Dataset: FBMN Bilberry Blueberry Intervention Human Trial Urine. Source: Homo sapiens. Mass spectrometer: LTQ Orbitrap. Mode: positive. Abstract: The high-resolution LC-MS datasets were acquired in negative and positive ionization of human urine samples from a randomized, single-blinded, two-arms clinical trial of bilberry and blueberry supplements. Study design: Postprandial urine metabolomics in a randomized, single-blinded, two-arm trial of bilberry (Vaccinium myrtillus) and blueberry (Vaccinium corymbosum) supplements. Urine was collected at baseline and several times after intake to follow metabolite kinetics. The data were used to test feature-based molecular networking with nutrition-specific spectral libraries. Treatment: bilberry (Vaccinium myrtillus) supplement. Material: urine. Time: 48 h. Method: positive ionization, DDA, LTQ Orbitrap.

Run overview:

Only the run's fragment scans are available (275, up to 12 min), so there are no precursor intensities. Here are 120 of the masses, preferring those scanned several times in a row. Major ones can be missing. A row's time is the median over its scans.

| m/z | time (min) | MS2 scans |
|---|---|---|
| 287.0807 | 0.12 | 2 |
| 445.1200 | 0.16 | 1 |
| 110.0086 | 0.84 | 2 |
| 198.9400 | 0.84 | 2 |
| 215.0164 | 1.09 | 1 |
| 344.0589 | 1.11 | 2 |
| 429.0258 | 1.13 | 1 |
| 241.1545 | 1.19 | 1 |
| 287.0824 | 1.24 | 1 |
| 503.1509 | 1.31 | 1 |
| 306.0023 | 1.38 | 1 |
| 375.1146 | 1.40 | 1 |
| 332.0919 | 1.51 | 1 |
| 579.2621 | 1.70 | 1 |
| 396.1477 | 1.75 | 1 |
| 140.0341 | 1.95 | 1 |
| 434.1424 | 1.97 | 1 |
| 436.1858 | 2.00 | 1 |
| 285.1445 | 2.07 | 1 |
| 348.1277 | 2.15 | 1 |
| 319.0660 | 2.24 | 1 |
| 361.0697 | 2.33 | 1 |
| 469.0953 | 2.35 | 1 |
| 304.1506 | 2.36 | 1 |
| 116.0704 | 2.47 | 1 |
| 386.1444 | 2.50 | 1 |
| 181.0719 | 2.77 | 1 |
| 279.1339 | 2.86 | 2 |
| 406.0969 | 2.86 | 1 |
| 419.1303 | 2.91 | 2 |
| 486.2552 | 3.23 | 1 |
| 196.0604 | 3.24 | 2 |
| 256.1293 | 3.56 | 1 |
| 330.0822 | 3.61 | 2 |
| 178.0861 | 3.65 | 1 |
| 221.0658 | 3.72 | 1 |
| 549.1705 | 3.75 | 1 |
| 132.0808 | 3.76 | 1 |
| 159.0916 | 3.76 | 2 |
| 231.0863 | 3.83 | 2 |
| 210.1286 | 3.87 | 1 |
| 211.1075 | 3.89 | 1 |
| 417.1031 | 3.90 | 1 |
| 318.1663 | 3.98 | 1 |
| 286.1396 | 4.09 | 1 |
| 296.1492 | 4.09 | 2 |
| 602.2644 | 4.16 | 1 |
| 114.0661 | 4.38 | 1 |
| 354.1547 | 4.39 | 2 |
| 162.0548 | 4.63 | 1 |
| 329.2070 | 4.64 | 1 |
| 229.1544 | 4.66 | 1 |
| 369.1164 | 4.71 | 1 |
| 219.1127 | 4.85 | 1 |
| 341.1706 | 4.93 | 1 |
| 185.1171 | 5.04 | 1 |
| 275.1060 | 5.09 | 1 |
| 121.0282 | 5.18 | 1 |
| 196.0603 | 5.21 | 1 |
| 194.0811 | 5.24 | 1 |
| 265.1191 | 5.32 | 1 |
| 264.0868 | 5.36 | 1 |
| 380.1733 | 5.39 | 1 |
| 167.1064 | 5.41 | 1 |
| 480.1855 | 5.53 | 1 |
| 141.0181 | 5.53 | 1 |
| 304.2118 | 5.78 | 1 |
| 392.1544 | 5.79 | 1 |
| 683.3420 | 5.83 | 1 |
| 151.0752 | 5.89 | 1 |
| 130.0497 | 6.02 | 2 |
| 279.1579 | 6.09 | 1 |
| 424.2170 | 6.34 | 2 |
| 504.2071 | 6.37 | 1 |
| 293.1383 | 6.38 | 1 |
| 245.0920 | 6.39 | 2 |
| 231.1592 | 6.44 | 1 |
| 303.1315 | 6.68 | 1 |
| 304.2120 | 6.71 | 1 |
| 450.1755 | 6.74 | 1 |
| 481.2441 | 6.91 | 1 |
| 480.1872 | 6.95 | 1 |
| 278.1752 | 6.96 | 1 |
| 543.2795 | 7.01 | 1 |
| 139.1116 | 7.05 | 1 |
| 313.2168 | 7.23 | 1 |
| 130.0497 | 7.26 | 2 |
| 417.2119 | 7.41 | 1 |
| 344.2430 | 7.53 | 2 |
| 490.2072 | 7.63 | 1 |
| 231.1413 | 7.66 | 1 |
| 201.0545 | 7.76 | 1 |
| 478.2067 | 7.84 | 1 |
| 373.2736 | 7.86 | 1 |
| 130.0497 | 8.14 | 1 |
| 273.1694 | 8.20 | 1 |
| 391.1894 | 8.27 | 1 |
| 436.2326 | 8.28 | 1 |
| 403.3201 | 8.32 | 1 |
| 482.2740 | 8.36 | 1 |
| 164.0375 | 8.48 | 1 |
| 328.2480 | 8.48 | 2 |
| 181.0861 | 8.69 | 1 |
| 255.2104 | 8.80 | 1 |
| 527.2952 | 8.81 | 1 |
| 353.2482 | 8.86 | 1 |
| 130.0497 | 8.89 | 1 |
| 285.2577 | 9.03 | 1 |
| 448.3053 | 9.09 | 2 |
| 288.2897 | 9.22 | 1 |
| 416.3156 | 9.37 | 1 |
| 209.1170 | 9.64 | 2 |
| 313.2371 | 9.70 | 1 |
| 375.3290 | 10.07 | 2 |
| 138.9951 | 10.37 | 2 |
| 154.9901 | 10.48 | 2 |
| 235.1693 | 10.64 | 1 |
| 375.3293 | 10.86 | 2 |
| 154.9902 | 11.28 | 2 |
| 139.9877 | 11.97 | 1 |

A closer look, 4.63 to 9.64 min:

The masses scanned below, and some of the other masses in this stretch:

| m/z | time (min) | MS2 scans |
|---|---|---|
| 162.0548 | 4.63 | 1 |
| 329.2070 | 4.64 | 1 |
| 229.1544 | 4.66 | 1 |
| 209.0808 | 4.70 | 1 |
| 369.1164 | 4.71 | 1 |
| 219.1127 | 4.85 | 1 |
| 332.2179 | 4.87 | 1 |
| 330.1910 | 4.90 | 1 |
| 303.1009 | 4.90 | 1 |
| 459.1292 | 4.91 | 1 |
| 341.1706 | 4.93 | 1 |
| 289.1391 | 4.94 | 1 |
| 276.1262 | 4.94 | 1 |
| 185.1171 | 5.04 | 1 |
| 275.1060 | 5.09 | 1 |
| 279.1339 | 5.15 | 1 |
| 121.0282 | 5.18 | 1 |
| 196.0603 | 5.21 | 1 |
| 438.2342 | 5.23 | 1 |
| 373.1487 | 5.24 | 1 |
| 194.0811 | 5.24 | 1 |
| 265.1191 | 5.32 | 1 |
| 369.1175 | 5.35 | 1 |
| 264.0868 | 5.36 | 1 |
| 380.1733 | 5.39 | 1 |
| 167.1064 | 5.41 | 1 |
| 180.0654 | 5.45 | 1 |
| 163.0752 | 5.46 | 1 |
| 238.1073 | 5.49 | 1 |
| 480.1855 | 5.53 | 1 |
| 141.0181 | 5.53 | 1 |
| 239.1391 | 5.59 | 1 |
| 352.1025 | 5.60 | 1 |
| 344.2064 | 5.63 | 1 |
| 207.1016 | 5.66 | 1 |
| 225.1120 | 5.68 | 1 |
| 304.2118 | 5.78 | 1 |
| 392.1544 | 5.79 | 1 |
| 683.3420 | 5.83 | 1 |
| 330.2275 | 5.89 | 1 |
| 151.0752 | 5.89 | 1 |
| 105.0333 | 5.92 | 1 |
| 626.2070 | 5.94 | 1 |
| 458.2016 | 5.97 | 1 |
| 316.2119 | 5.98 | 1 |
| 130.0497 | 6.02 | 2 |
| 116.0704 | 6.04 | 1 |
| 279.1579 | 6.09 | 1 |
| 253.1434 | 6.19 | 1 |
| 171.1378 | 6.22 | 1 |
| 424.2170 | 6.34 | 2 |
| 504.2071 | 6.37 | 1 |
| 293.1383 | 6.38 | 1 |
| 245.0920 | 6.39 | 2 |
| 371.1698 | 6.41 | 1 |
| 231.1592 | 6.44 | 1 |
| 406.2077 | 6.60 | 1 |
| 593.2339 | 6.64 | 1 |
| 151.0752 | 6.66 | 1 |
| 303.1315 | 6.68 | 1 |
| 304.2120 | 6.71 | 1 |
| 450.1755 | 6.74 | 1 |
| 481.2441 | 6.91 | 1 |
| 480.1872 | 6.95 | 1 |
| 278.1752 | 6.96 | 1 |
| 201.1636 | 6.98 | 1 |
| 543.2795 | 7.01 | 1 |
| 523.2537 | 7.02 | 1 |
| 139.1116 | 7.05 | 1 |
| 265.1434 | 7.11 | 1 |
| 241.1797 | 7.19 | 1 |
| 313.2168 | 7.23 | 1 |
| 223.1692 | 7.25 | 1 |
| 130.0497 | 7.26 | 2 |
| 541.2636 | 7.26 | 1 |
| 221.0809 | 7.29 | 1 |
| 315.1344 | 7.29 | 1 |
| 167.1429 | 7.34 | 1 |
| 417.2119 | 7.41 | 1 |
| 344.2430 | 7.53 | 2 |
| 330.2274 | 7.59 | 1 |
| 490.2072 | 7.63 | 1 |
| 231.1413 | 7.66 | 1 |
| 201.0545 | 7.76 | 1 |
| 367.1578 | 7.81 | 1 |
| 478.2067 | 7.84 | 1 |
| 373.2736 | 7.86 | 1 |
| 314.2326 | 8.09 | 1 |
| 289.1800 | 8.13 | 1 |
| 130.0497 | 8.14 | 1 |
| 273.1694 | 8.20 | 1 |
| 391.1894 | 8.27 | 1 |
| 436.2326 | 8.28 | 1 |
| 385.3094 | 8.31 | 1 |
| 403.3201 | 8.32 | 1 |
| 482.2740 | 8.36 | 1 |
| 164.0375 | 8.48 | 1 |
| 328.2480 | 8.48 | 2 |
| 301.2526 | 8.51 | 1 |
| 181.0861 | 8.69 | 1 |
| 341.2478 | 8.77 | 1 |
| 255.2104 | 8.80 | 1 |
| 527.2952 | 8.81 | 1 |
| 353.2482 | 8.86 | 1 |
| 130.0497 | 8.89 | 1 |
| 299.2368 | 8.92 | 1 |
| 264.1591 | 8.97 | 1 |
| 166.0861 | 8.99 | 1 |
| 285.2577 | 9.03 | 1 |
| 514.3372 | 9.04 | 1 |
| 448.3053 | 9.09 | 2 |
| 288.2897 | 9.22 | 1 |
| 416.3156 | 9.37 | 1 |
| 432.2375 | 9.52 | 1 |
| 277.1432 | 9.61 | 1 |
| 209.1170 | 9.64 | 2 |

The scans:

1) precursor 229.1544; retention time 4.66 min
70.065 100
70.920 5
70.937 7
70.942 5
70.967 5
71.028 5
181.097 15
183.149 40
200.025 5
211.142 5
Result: C11H21N2O3+; most likely C11H20N2O3 as [M+H]+. No structure assigned. (p = 0.97). Class: Carboxylic acids and derivatives.
Assigned peaks:
  m/z 70.065 C4H8N+
  m/z 181.097 C9H13N2O2+
  m/z 183.149 C10H19N2O+
Candidates for C11H20N2O3 [M+H]+, with the chance of each:
  Pro-ile, CCC(C)C(NC(=O)C1CCCN1)C(=O)O (0.10)
  something else (0.90)

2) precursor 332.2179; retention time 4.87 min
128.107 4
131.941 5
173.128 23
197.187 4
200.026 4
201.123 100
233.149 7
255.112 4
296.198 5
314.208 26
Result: Ion formula C15H30N3O5+; adduct and structure open. (p = 0.96).
Assigned peaks:
  m/z 128.107 C7H14NO+
  m/z 173.128 C8H17N2O2+
  m/z 201.123 C9H17N2O3+
  m/z 233.149 C10H21N2O4+
  m/z 314.208 C15H28N3O4+
Candidates for C15H29N3O5 [M+H]+, with the chance of each:
  Ser-Ile-Ile, CCC(C)C(NC(=O)C(NC(=O)C(N)CO)C(C)CC)C(=O)O (0.13)
  Thr-Val-Leu, CC(C)CC(NC(=O)C(NC(=O)C(N)C(C)O)C(C)C)C(=O)O (0.13)
  Ser-Leu-Leu, CC(C)CC(NC(=O)C(CC(C)C)NC(=O)C(N)CO)C(=O)O (0.10)
  Ser-Leu-Ile, CCC(C)C(NC(=O)C(CC(C)C)NC(=O)C(N)CO)C(=O)O (0.06)
  Ser-Ile-Leu, CCC(C)C(NC(=O)C(N)CO)C(=O)NC(CC(C)C)C(=O)O (0.06)
  something else (0.52)

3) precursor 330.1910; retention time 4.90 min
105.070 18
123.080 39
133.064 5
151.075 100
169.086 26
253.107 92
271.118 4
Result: Ion formula C16H28NO6+; adduct and structure open. (p = 1.00). Class: Fatty Acyls.
Assigned peaks:
  m/z 105.070 C8H9+
  m/z 123.080 C8H11O+
  m/z 133.064 C9H9O+
  m/z 151.075 C9H11O2+
  m/z 169.086 C9H13O3+
  m/z 253.107 C13H17O5+

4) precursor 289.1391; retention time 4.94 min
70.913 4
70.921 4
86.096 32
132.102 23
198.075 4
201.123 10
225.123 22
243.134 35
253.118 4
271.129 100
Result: C12H21N2O6+; most likely C12H20N2O6 as [M+H]+. No structure assigned. (p = 0.95).
Assigned peaks:
  m/z 86.096 C5H12N+
  m/z 132.102 C6H14NO2+
  m/z 201.123 C9H17N2O3+
  m/z 225.123 C11H17N2O3+
  m/z 243.134 C11H19N2O4+
  m/z 271.129 C12H19N2O5+

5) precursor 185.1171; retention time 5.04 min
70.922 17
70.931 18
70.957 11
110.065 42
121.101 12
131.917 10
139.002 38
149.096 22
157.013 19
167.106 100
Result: Ion formula C10H17O3+; adduct and structure open. Some main peaks are unassigned, so the spectrum may be mixed.

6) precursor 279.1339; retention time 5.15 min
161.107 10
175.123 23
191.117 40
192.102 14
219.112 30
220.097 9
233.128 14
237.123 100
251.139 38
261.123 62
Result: C14H19N2O4+; most likely C14H18N2O4 as [M+H]+. No structure assigned. (p = 0.93).
Assigned peaks:
  m/z 161.107 C10H13N2+
  m/z 175.123 C11H15N2+
  m/z 191.117 C11H15N2O+
  m/z 192.102 C11H14NO2+
  m/z 219.112 C12H15N2O2+
  m/z 220.097 C12H14NO3+
  m/z 233.128 C13H17N2O2+
  m/z 237.123 C12H17N2O3+
  m/z 251.139 C13H19N2O3+
  m/z 261.123 C14H17N2O3+

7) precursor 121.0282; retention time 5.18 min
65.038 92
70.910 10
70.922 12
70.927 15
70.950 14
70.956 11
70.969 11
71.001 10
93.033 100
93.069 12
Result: Ion formula C7H5O2+; adduct and structure open. (p = 1.00).
Assigned peaks:
  m/z 65.038 C5H5+
  m/z 93.033 C6H5O+

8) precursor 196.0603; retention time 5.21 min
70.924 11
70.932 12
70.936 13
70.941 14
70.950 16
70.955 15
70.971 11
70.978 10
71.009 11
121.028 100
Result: Ion formula C9H10NO4+; adduct and structure open. Some main peaks are unassigned, so the spectrum may be mixed.

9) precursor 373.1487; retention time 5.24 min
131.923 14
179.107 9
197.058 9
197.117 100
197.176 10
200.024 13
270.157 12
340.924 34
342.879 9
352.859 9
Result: Ion formula C17H25O9+; adduct and structure open. (p = 0.93).
Assigned peaks:
  m/z 179.107 C11H15O2+
  m/z 197.117 C11H17O3+

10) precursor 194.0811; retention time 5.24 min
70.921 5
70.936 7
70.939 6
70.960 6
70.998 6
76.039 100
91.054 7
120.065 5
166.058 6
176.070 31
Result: Tentatively Phenylacetylglycine, O=C(O)CNC(=O)Cc1ccccc1 (C10H11NO3, [M+H]+). (p = 0.56).
Assigned peaks:
  m/z 76.039 C2H6NO2+
  m/z 91.054 C7H7+
  m/z 176.070 C10H10NO2+
Candidates for C10H11NO3 [M+H]+, with the chance of each:
  Phenylacetylglycine, O=C(O)CNC(=O)Cc1ccccc1 (0.56)
  something else (0.44)

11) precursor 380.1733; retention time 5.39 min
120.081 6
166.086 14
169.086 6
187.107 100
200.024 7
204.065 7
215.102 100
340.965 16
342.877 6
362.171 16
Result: Not annotated.

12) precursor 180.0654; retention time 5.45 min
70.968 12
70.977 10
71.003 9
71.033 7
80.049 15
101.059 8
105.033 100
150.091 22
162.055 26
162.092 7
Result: C9H10NO3+; most likely C9H9NO3 as [M+H]+. No structure assigned. (p = 0.96).
Assigned peaks:
  m/z 80.049 C5H6N+
  m/z 105.033 C7H5O+
  m/z 162.055 C9H8NO2+
Candidates for C9H9NO3 [M+H]+, with the chance of each:
  Hippuric acid, O=C(O)CNC(=O)c1ccccc1 (0.32)
  something else (0.68)

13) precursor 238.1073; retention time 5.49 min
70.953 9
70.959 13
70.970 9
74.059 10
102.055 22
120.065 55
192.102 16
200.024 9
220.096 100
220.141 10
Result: Ion formula C12H16NO4+; adduct and structure open. (p = 0.99).
Assigned peaks:
  m/z 74.059 C3H8NO+
  m/z 102.055 C4H8NO2+
  m/z 120.065 C4H10NO3+
  m/z 192.102 C11H14NO2+
  m/z 220.096 C12H14NO3+

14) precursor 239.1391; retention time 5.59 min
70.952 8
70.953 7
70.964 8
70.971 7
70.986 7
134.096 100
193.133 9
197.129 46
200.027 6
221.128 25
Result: Ion formula C12H19N2O3+; adduct and structure open. (p = 0.95).
Assigned peaks:
  m/z 134.096 C9H12N+
  m/z 193.133 C11H17N2O+
  m/z 197.129 C10H17N2O2+
  m/z 221.128 C12H17N2O2+

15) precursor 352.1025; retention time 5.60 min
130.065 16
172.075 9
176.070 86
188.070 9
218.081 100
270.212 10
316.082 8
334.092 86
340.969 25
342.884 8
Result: C16H18NO8+; most likely C16H17NO8 as [M+H]+. No structure assigned. (p = 0.94).
Assigned peaks:
  m/z 130.065 C9H8N+
  m/z 172.075 C11H10NO+
  m/z 176.070 C10H10NO2+
  m/z 188.070 C11H10NO2+
  m/z 218.081 C12H12NO3+
  m/z 334.092 C16H16NO7+
Candidates for C16H17NO8 [M+H]+, with the chance of each:
  O=C(O)Cc1cn(C2OC(C(=O)O)C(O)C(O)C2O)c2ccccc12 (in silico) (0.17)
  something else (0.83)

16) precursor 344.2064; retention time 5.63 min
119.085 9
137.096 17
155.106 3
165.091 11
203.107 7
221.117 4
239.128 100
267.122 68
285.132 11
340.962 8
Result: Ion formula C17H30NO6+; adduct and structure open. (p = 0.98).
Assigned peaks:
  m/z 119.085 C9H11+
  m/z 137.096 C9H13O+
  m/z 165.091 C10H13O2+
  m/z 239.128 C13H19O4+
  m/z 267.122 C14H19O5+
  m/z 285.132 C14H21O6+

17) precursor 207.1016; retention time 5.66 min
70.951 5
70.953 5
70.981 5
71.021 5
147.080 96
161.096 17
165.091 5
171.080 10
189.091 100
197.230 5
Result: C12H15O3+; most likely C12H14O3 as [M+H]+. No structure assigned. (p = 0.71).
Assigned peaks:
  m/z 147.080 C10H11O+
  m/z 161.096 C11H13O+
  m/z 165.091 C10H13O2+
  m/z 171.080 C12H11O+
  m/z 189.091 C12H13O2+

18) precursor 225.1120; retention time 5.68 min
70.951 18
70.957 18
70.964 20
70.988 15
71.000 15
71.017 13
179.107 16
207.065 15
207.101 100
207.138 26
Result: Candidate ion formulas, none certain: C12H17O4+, score 0.59. If right, neutral C12H16O4, [M+H]+. If C12H17O4+: fragments: 207.101 C12H15O3+, 179.107 C11H15O2+. Losses from the precursor: H2O to 207.101, CH2O2 to 179.107.

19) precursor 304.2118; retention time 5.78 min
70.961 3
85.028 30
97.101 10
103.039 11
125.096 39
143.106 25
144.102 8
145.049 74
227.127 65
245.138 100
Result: Ion formula C15H30NO5+; adduct and structure open. (p = 0.98).
Assigned peaks:
  m/z 85.028 C4H5O2+
  m/z 97.101 C7H13+
  m/z 103.039 C4H7O3+
  m/z 125.096 C8H13O+
  m/z 143.106 C8H15O2+
  m/z 144.102 C7H14NO2+
  m/z 145.049 C6H9O4+
  m/z 227.127 C12H19O4+
  m/z 245.138 C12H21O5+

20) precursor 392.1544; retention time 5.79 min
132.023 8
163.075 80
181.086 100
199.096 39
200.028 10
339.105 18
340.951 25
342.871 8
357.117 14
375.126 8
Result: C16H26NO10+; most likely C16H22O10 as [M+NH4]+. No structure assigned. (p = 0.93).
Assigned peaks:
  m/z 163.075 C10H11O2+
  m/z 181.086 C10H13O3+
  m/z 199.096 C10H15O4+
  m/z 357.117 C16H21O9+

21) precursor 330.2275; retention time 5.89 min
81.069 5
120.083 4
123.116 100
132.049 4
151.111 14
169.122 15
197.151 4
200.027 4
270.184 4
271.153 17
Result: Ion formula C17H32NO5+; adduct and structure open. (p = 0.99).
Assigned peaks:
  m/z 81.069 C6H9+
  m/z 123.116 C9H15+
  m/z 151.111 C10H15O+
  m/z 169.122 C10H17O2+
  m/z 271.153 C14H23O5+

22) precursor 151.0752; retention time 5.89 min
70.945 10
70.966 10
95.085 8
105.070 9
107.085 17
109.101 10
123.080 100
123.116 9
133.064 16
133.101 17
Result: Ion formula C9H11O2+; adduct and structure open. (p = 1.00).
Assigned peaks:
  m/z 95.085 C7H11+
  m/z 105.070 C8H9+
  m/z 107.085 C8H11+
  m/z 123.080 C8H11O+
  m/z 133.064 C9H9O+

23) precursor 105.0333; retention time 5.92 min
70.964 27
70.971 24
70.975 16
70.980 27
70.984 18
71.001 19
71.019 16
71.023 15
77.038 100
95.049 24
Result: Ion formula C7H5O+; adduct and structure open. Some main peaks are unassigned, so the spectrum may be mixed.

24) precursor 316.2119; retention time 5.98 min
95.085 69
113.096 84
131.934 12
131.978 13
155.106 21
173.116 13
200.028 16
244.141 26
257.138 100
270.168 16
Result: Ion formula C16H30NO5+; adduct and structure open. (p = 0.94).
Assigned peaks:
  m/z 95.085 C7H11+
  m/z 113.096 C7H13O+
  m/z 155.106 C9H15O2+
  m/z 173.116 C9H17O3+
  m/z 257.138 C13H21O5+

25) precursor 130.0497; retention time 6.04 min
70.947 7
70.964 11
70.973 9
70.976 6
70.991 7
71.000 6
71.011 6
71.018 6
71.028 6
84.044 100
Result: C5H8NO3+; most likely C5H7NO3 as [M+H]+. No structure assigned. (p = 0.75). Class: Carboxylic acids and derivatives.
Assigned peaks:
  m/z 84.044 C4H6NO+
Candidates for C5H7NO3 [M+H]+, with the chance of each:
  Pyroglutamic acid, O=C1CCC(C(=O)O)N1 (0.07)
  4-hydroxy-2,3-dihydro-1H-pyrrole-2-carboxylic acid, O=C(O)C1CC(O)=CN1 (0.07)
  3,4-dihydro-2H-1,4-oxazine-3-carboxylic acid, O=C(O)C1COC=CN1 (0.07)
  something else (0.79)

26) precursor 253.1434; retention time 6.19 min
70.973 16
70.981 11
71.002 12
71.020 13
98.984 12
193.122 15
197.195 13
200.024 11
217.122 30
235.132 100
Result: Ion formula C14H21O4+; adduct and structure open. (p = 0.91).
Assigned peaks:
  m/z 193.122 C12H17O2+
  m/z 217.122 C14H17O2+
  m/z 235.132 C14H19O3+

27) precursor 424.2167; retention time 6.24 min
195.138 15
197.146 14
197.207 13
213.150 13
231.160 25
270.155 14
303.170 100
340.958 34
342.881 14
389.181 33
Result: Ion formula probably C18H34NO10+. This scan alone may not settle the call.

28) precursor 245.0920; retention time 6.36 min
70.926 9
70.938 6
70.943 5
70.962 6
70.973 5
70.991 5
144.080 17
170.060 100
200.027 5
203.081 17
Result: C13H13N2O3+; most likely C13H12N2O3 as [M+H]+. No structure assigned. (p = 0.91).
Assigned peaks:
  m/z 144.080 C10H10N+
  m/z 170.060 C11H8NO+
  m/z 203.081 C11H11N2O2+
Candidates for C13H12N2O3 [M+H]+, with the chance of each:
  Indolyl-3-acryloylglycine, O=C(O)CNC(=O)C=Cc1c[nH]c2ccccc12 (0.17)
  2-[3-(1H-indol-2-yl)prop-2-enoylamino]acetic acid, O=C(O)CNC(=O)C=Cc1cc2ccccc2[nH]1 (0.12)
  something else (0.71)

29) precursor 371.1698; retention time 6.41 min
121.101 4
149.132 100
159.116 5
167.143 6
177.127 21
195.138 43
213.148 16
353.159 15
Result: Ion formula C18H27O8+; adduct and structure open. (p = 1.00).
Assigned peaks:
  m/z 149.132 C11H17+
  m/z 159.116 C12H15+
  m/z 167.143 C11H19O+
  m/z 177.127 C12H17O+
  m/z 195.138 C12H19O2+
  m/z 213.148 C12H21O3+
  m/z 353.159 C18H25O7+

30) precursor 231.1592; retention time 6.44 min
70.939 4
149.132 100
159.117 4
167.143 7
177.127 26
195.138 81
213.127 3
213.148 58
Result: C12H23O4+; most likely C12H22O4 as [M+H]+. No structure assigned. (p = 0.98).
Assigned peaks:
  m/z 149.132 C11H17+
  m/z 159.117 C12H15+
  m/z 167.143 C11H19O+
  m/z 177.127 C12H17O+
  m/z 195.138 C12H19O2+
  m/z 213.148 C12H21O3+

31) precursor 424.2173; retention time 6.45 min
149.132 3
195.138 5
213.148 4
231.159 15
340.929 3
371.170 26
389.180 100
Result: C18H34NO10+; most likely C18H30O10 as [M+NH4]+. No structure assigned. (p = 0.96).
Assigned peaks:
  m/z 195.138 C12H19O2+
  m/z 213.148 C12H21O3+
  m/z 231.159 C12H23O4+
  m/z 371.170 C18H27O8+
  m/z 389.180 C18H29O9+

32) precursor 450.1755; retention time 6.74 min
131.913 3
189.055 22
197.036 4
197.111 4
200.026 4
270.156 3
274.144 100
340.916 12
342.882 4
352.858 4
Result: Ion formula probably C22H28NO9+. (p = 0.90).
Assigned peaks:
  m/z 189.055 C11H9O3+
  m/z 274.144 C16H20NO3+

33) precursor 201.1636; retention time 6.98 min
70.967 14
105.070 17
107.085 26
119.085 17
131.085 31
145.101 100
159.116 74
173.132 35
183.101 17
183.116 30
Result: Ion formula C15H21+; adduct and structure open. (p = 1.00).
Assigned peaks:
  m/z 105.070 C8H9+
  m/z 107.085 C8H11+
  m/z 119.085 C9H11+
  m/z 131.085 C10H11+
  m/z 145.101 C11H13+
  m/z 159.116 C12H15+
  m/z 173.132 C13H17+

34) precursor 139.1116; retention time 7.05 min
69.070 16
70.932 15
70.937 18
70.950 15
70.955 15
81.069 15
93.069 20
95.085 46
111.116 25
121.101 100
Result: Ion formula C9H15O+; adduct and structure open. (p = 1.00).
Assigned peaks:
  m/z 69.070 C5H9+
  m/z 81.069 C6H9+
  m/z 93.069 C7H9+
  m/z 95.085 C7H11+
  m/z 111.116 C8H15+
  m/z 121.101 C9H13+

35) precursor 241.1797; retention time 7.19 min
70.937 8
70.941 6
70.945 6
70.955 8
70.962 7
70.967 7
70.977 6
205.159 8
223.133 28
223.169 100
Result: Ion formula C14H25O3+; adduct and structure open. (p = 0.98).
Assigned peaks:
  m/z 205.159 C14H21O+
  m/z 223.169 C14H23O2+

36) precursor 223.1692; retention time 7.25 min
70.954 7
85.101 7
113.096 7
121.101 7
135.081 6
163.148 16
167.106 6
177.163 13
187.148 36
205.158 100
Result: Ion formula C14H23O2+; adduct and structure open. (p = 1.00).
Assigned peaks:
  m/z 85.101 C6H13+
  m/z 113.096 C7H13O+
  m/z 121.101 C9H13+
  m/z 135.081 C9H11O+
  m/z 163.148 C12H19+
  m/z 167.106 C10H15O2+
  m/z 177.163 C13H21+
  m/z 187.148 C14H19+
  m/z 205.158 C14H21O+

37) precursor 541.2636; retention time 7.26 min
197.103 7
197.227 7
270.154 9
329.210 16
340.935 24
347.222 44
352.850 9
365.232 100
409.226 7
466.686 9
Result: C27H41O11+; most likely C27H40O11 as [M+H]+. No structure assigned. (p = 0.71).
Assigned peaks:
  m/z 329.210 C21H29O3+
  m/z 347.222 C21H31O4+
  m/z 365.232 C21H33O5+

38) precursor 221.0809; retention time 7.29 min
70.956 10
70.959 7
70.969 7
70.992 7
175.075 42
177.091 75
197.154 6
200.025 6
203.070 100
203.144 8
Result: C12H13O4+; most likely C12H12O4 as [M+H]+. No structure assigned. (p = 0.83).
Assigned peaks:
  m/z 175.075 C11H11O2+
  m/z 177.091 C11H13O2+
  m/z 203.070 C12H11O3+

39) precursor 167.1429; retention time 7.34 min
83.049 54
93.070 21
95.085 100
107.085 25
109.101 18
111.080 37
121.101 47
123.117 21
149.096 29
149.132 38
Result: Ion formula C11H19O+; adduct and structure open. (p = 1.00).
Assigned peaks:
  m/z 83.049 C5H7O+
  m/z 93.070 C7H9+
  m/z 95.085 C7H11+
  m/z 107.085 C8H11+
  m/z 109.101 C8H13+
  m/z 111.080 C7H11O+
  m/z 121.101 C9H13+
  m/z 123.117 C9H15+
  m/z 149.132 C11H17+

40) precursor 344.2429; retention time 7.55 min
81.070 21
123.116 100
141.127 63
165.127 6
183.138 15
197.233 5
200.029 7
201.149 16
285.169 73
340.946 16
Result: Ion formula C18H34NO5+; adduct and structure open. (p = 1.00).
Assigned peaks:
  m/z 81.070 C6H9+
  m/z 123.116 C9H15+
  m/z 141.127 C9H17O+
  m/z 165.127 C11H17O+
  m/z 183.138 C11H19O2+
  m/z 201.149 C11H21O3+
  m/z 285.169 C15H25O5+

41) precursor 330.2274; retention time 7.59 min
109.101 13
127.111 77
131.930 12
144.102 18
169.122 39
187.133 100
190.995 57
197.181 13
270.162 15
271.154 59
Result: Ion formula C17H32NO5+; adduct and structure open. (p = 0.97).
Assigned peaks:
  m/z 109.101 C8H13+
  m/z 127.111 C8H15O+
  m/z 144.102 C7H14NO2+
  m/z 169.122 C10H17O2+
  m/z 187.133 C10H19O3+
  m/z 271.154 C14H23O5+

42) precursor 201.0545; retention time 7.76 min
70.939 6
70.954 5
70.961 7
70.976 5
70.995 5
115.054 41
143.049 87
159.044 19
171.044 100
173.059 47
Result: Ion formula C12H9O3+; adduct and structure open. (p = 1.00).
Assigned peaks:
  m/z 115.054 C9H7+
  m/z 143.049 C10H7O+
  m/z 159.044 C10H7O2+
  m/z 171.044 C11H7O2+
  m/z 173.059 C11H9O2+

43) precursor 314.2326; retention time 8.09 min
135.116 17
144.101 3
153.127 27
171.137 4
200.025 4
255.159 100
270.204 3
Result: Ion formula C17H32NO4+; adduct and structure open. (p = 1.00). Class: Fatty Acyls.
Assigned peaks:
  m/z 135.116 C10H15+
  m/z 153.127 C10H17O+
  m/z 171.137 C10H19O2+
  m/z 255.159 C14H23O4+

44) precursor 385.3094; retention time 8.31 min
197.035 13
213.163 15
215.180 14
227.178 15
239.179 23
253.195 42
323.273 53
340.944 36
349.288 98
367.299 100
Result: Ion formula probably C26H41O2+. (p = 0.84).
Assigned peaks:
  m/z 213.163 C16H21+
  m/z 215.180 C16H23+
  m/z 227.178 C17H23+
  m/z 239.179 C18H23+
  m/z 253.195 C19H25+
  m/z 323.273 C24H35+
  m/z 349.288 C26H37+
  m/z 367.299 C26H39O+

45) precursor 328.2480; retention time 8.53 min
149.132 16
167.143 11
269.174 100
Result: Ion formula C18H34NO4+; adduct and structure open. (p = 1.00). Class: Fatty Acyls.
Assigned peaks:
  m/z 149.132 C11H17+
  m/z 167.143 C11H19O+
  m/z 269.174 C15H25O4+

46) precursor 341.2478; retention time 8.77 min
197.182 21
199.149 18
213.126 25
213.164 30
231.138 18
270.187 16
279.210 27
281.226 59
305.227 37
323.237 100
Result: Ion formula probably C23H33O2+. (p = 0.87).
Assigned peaks:
  m/z 199.149 C15H19+
  m/z 213.126 C15H17O+
  m/z 213.164 C16H21+
  m/z 231.138 C15H19O2+
  m/z 279.210 C21H27+
  m/z 281.226 C21H29+
  m/z 305.227 C23H29+
  m/z 323.237 C23H31O+

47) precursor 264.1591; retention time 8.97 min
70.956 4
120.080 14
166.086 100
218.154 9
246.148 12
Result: C15H22NO3+; most likely C15H21NO3 as [M+H]+. No structure assigned. (p = 0.95).
Assigned peaks:
  m/z 120.080 C8H10N+
  m/z 166.086 C9H12NO2+
  m/z 218.154 C14H20NO+
  m/z 246.148 C15H20NO2+
Candidates for C15H21NO3 [M+H]+, with the chance of each:
  2-(4-methylpentanoylamino)-3-phenylpropanoic acid, CC(C)CCC(=O)NC(Cc1ccccc1)C(=O)O (0.13)
  Phe-C6:0, CCCCCC(=O)NC(Cc1ccccc1)C(=O)O (0.13)
  something else (0.74)

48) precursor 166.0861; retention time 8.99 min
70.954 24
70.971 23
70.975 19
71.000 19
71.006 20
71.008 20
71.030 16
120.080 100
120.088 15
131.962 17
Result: C9H12NO2+; most likely C9H11NO2 as [M+H]+. No structure assigned. Some main peaks are unassigned, so the spectrum may be mixed.

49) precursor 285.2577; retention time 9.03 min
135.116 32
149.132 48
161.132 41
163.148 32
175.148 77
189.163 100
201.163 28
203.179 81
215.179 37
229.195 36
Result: Ion formula C21H33+; adduct and structure open. (p = 1.00).
Assigned peaks:
  m/z 135.116 C10H15+
  m/z 149.132 C11H17+
  m/z 161.132 C12H17+
  m/z 163.148 C12H19+
  m/z 175.148 C13H19+
  m/z 189.163 C14H21+
  m/z 201.163 C15H21+
  m/z 203.179 C15H23+
  m/z 215.179 C16H23+
  m/z 229.195 C17H25+

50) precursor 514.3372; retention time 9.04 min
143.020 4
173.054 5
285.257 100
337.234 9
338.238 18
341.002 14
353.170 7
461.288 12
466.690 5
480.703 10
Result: C27H48NO8+; most likely C27H44O8 as [M+NH4]+. No structure assigned. (p = 0.91).
Assigned peaks:
  m/z 285.257 C21H33+
  m/z 461.288 C27H41O6+
Candidates for C27H44O8 [M+NH4]+, with the chance of each:
  Pregnanediol glucuronide, CC(O)C1CCC2C3CCC4CC(OC5OC(C(=O)O)C(O)C(O)C5O)CCC4(C)C3CCC12C (0.46)
  CC1CC2CC(OC3OC(C(=O)O)C(O)C(O)C3O)CCC2(C)C2CCC3(C)C(CCC3(C)O)C12 (0.12)
  CC(OC1OC(C(=O)O)C(O)C(O)C1O)C1CCC2C3CCC4CC(O)CCC4(C)C3CCC12C (in silico) (0.03)
  something else (0.39)

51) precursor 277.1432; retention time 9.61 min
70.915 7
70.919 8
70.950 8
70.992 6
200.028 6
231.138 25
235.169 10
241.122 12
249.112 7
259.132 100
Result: Ion formula C16H21O4+; adduct and structure open. (p = 0.98).
Assigned peaks:
  m/z 231.138 C15H19O2+
  m/z 241.122 C16H17O2+
  m/z 249.112 C14H17O4+
  m/z 259.132 C16H19O3+

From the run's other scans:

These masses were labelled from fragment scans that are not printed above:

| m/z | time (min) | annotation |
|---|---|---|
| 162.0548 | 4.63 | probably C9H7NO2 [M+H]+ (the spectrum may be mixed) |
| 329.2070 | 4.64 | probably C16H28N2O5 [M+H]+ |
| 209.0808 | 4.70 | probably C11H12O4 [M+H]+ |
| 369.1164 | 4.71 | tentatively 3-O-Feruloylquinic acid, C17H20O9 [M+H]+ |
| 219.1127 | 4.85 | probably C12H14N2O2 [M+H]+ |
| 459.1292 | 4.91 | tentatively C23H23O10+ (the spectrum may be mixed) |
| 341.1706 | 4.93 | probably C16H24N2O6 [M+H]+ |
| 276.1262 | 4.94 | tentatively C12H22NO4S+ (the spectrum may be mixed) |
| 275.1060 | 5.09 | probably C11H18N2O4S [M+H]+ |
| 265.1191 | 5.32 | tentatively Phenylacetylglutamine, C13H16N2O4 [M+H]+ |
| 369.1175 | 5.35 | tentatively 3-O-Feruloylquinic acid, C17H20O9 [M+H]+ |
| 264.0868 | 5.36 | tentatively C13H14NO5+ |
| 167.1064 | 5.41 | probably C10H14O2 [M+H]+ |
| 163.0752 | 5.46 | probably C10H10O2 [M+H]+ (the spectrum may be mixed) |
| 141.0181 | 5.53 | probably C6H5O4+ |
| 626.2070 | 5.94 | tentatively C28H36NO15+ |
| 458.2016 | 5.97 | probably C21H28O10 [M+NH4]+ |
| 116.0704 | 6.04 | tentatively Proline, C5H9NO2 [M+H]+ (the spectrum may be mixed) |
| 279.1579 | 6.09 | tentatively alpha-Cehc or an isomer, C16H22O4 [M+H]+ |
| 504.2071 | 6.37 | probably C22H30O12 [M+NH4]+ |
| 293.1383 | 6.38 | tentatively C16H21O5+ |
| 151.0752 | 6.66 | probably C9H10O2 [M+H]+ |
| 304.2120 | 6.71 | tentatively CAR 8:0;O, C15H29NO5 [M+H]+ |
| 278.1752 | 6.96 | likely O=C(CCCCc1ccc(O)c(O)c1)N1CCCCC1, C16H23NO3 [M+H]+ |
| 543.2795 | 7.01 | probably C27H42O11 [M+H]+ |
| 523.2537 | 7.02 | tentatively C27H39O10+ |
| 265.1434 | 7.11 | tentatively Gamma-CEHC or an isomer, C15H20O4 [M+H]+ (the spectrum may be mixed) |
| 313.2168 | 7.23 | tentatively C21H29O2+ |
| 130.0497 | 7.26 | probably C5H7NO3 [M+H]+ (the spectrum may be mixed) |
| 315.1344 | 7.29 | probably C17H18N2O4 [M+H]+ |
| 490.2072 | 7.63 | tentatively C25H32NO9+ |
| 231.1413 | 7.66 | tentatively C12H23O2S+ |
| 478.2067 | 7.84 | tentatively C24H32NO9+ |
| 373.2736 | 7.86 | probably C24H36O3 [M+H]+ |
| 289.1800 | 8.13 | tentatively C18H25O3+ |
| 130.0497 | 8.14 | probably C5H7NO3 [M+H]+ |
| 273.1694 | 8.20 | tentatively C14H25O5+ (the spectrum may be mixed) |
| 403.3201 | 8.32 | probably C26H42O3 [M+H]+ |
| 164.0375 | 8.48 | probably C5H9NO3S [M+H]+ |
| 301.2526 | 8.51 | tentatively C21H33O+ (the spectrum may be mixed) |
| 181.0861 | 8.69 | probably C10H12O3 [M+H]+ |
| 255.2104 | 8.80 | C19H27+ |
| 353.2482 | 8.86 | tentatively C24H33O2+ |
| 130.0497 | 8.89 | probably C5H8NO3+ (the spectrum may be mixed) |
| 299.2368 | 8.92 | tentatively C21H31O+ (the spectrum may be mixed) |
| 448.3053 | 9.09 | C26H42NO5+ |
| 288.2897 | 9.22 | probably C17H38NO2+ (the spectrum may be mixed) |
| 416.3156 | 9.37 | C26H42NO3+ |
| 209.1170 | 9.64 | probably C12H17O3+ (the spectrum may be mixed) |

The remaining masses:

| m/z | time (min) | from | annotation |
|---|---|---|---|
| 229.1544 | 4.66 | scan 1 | probably C11H20N2O3 [M+H]+ |
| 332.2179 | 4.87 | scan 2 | C15H30N3O5+ |
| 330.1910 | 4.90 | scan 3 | C16H28NO6+ |
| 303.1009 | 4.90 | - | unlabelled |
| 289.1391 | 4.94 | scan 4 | probably C12H20N2O6 [M+H]+ |
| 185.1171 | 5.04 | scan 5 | probably C10H17O3+ (the spectrum may be mixed) |
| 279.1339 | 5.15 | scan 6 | probably C14H18N2O4 [M+H]+ |
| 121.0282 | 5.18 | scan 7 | C7H5O2+ |
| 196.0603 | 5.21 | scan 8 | probably C9H10NO4+ (the spectrum may be mixed) |
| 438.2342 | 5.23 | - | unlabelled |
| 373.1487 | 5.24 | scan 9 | C17H25O9+ |
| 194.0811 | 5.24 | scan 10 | tentatively Phenylacetylglycine, C10H11NO3 [M+H]+ |
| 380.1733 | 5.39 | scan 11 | unlabelled |
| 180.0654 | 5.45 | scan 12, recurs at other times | probably C9H9NO3 [M+H]+ (perhaps background, or a peak's tail) |
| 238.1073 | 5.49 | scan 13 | C12H16NO4+ |
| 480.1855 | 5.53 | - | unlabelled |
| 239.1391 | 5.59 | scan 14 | C12H19N2O3+ |
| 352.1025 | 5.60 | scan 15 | probably C16H17NO8 [M+H]+ |
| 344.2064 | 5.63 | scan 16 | C17H30NO6+ |
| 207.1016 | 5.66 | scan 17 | probably C12H14O3 [M+H]+ |
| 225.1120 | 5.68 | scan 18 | unlabelled |
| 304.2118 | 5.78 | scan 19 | C15H30NO5+ |
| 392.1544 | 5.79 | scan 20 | probably C16H22O10 [M+NH4]+ |
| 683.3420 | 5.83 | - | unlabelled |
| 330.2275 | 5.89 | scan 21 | C17H32NO5+ |
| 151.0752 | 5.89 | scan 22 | C9H11O2+ |
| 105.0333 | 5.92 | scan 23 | probably C7H5O+ (the spectrum may be mixed) |
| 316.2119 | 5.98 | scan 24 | C16H30NO5+ |
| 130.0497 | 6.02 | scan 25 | probably C5H7NO3 [M+H]+ |
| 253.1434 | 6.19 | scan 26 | C14H21O4+ |
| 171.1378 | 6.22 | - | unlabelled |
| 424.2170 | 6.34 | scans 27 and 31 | probably C18H30O10 [M+NH4]+ |
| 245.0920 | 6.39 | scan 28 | probably C13H12N2O3 [M+H]+ |
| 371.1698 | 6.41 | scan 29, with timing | probably [M+H-2H2O]+ of the molecule that gives 424.2170 (C18H30O10) |
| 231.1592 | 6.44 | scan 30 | probably C12H22O4 [M+H]+ |
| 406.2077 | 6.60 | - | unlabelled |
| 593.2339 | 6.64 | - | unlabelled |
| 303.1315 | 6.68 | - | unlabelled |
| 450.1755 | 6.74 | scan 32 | tentatively C22H28NO9+ |
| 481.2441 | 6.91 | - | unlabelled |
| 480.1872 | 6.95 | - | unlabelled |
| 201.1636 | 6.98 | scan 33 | C15H21+ |
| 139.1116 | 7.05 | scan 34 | C9H15O+ |
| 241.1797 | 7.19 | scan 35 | C14H25O3+ |
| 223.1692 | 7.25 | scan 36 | C14H23O2+ |
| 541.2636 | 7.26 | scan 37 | probably C27H40O11 [M+H]+ |
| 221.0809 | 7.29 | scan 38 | probably C12H12O4 [M+H]+ |
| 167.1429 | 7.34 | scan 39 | C11H19O+ |
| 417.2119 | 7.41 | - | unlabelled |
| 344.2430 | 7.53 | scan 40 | C18H34NO5+ |
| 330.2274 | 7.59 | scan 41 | C17H32NO5+ |
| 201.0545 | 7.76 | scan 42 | C12H9O3+ |
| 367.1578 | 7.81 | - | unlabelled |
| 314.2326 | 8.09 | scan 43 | C17H32NO4+ |
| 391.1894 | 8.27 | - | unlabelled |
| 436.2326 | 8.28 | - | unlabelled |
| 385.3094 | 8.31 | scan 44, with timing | probably [M+H-H2O]+ of the molecule that gives 403.3201 (C26H42O3) |
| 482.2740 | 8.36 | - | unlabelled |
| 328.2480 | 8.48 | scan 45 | C18H34NO4+ |
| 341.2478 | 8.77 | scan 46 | tentatively C23H33O2+ |
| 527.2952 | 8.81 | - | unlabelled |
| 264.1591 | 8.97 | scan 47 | probably C15H21NO3 [M+H]+ |
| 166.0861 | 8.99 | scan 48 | probably C9H11NO2 [M+H]+ (the spectrum may be mixed) |
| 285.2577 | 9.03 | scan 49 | C21H33+ |
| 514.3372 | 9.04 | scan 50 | probably C27H44O8 [M+NH4]+ |
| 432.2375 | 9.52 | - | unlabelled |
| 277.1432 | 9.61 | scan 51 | C16H21O4+ |

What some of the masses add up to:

- At 6.34 min, 2 masses probably come from one molecule, C18H30O10: 424.2170 [M+NH4]+ and 371.1698 [M+H-2H2O]+.
- At 8.32 min, 2 masses probably come from one molecule, C26H42O3: 403.3201 [M+H]+ and 385.3094 [M+H-H2O]+.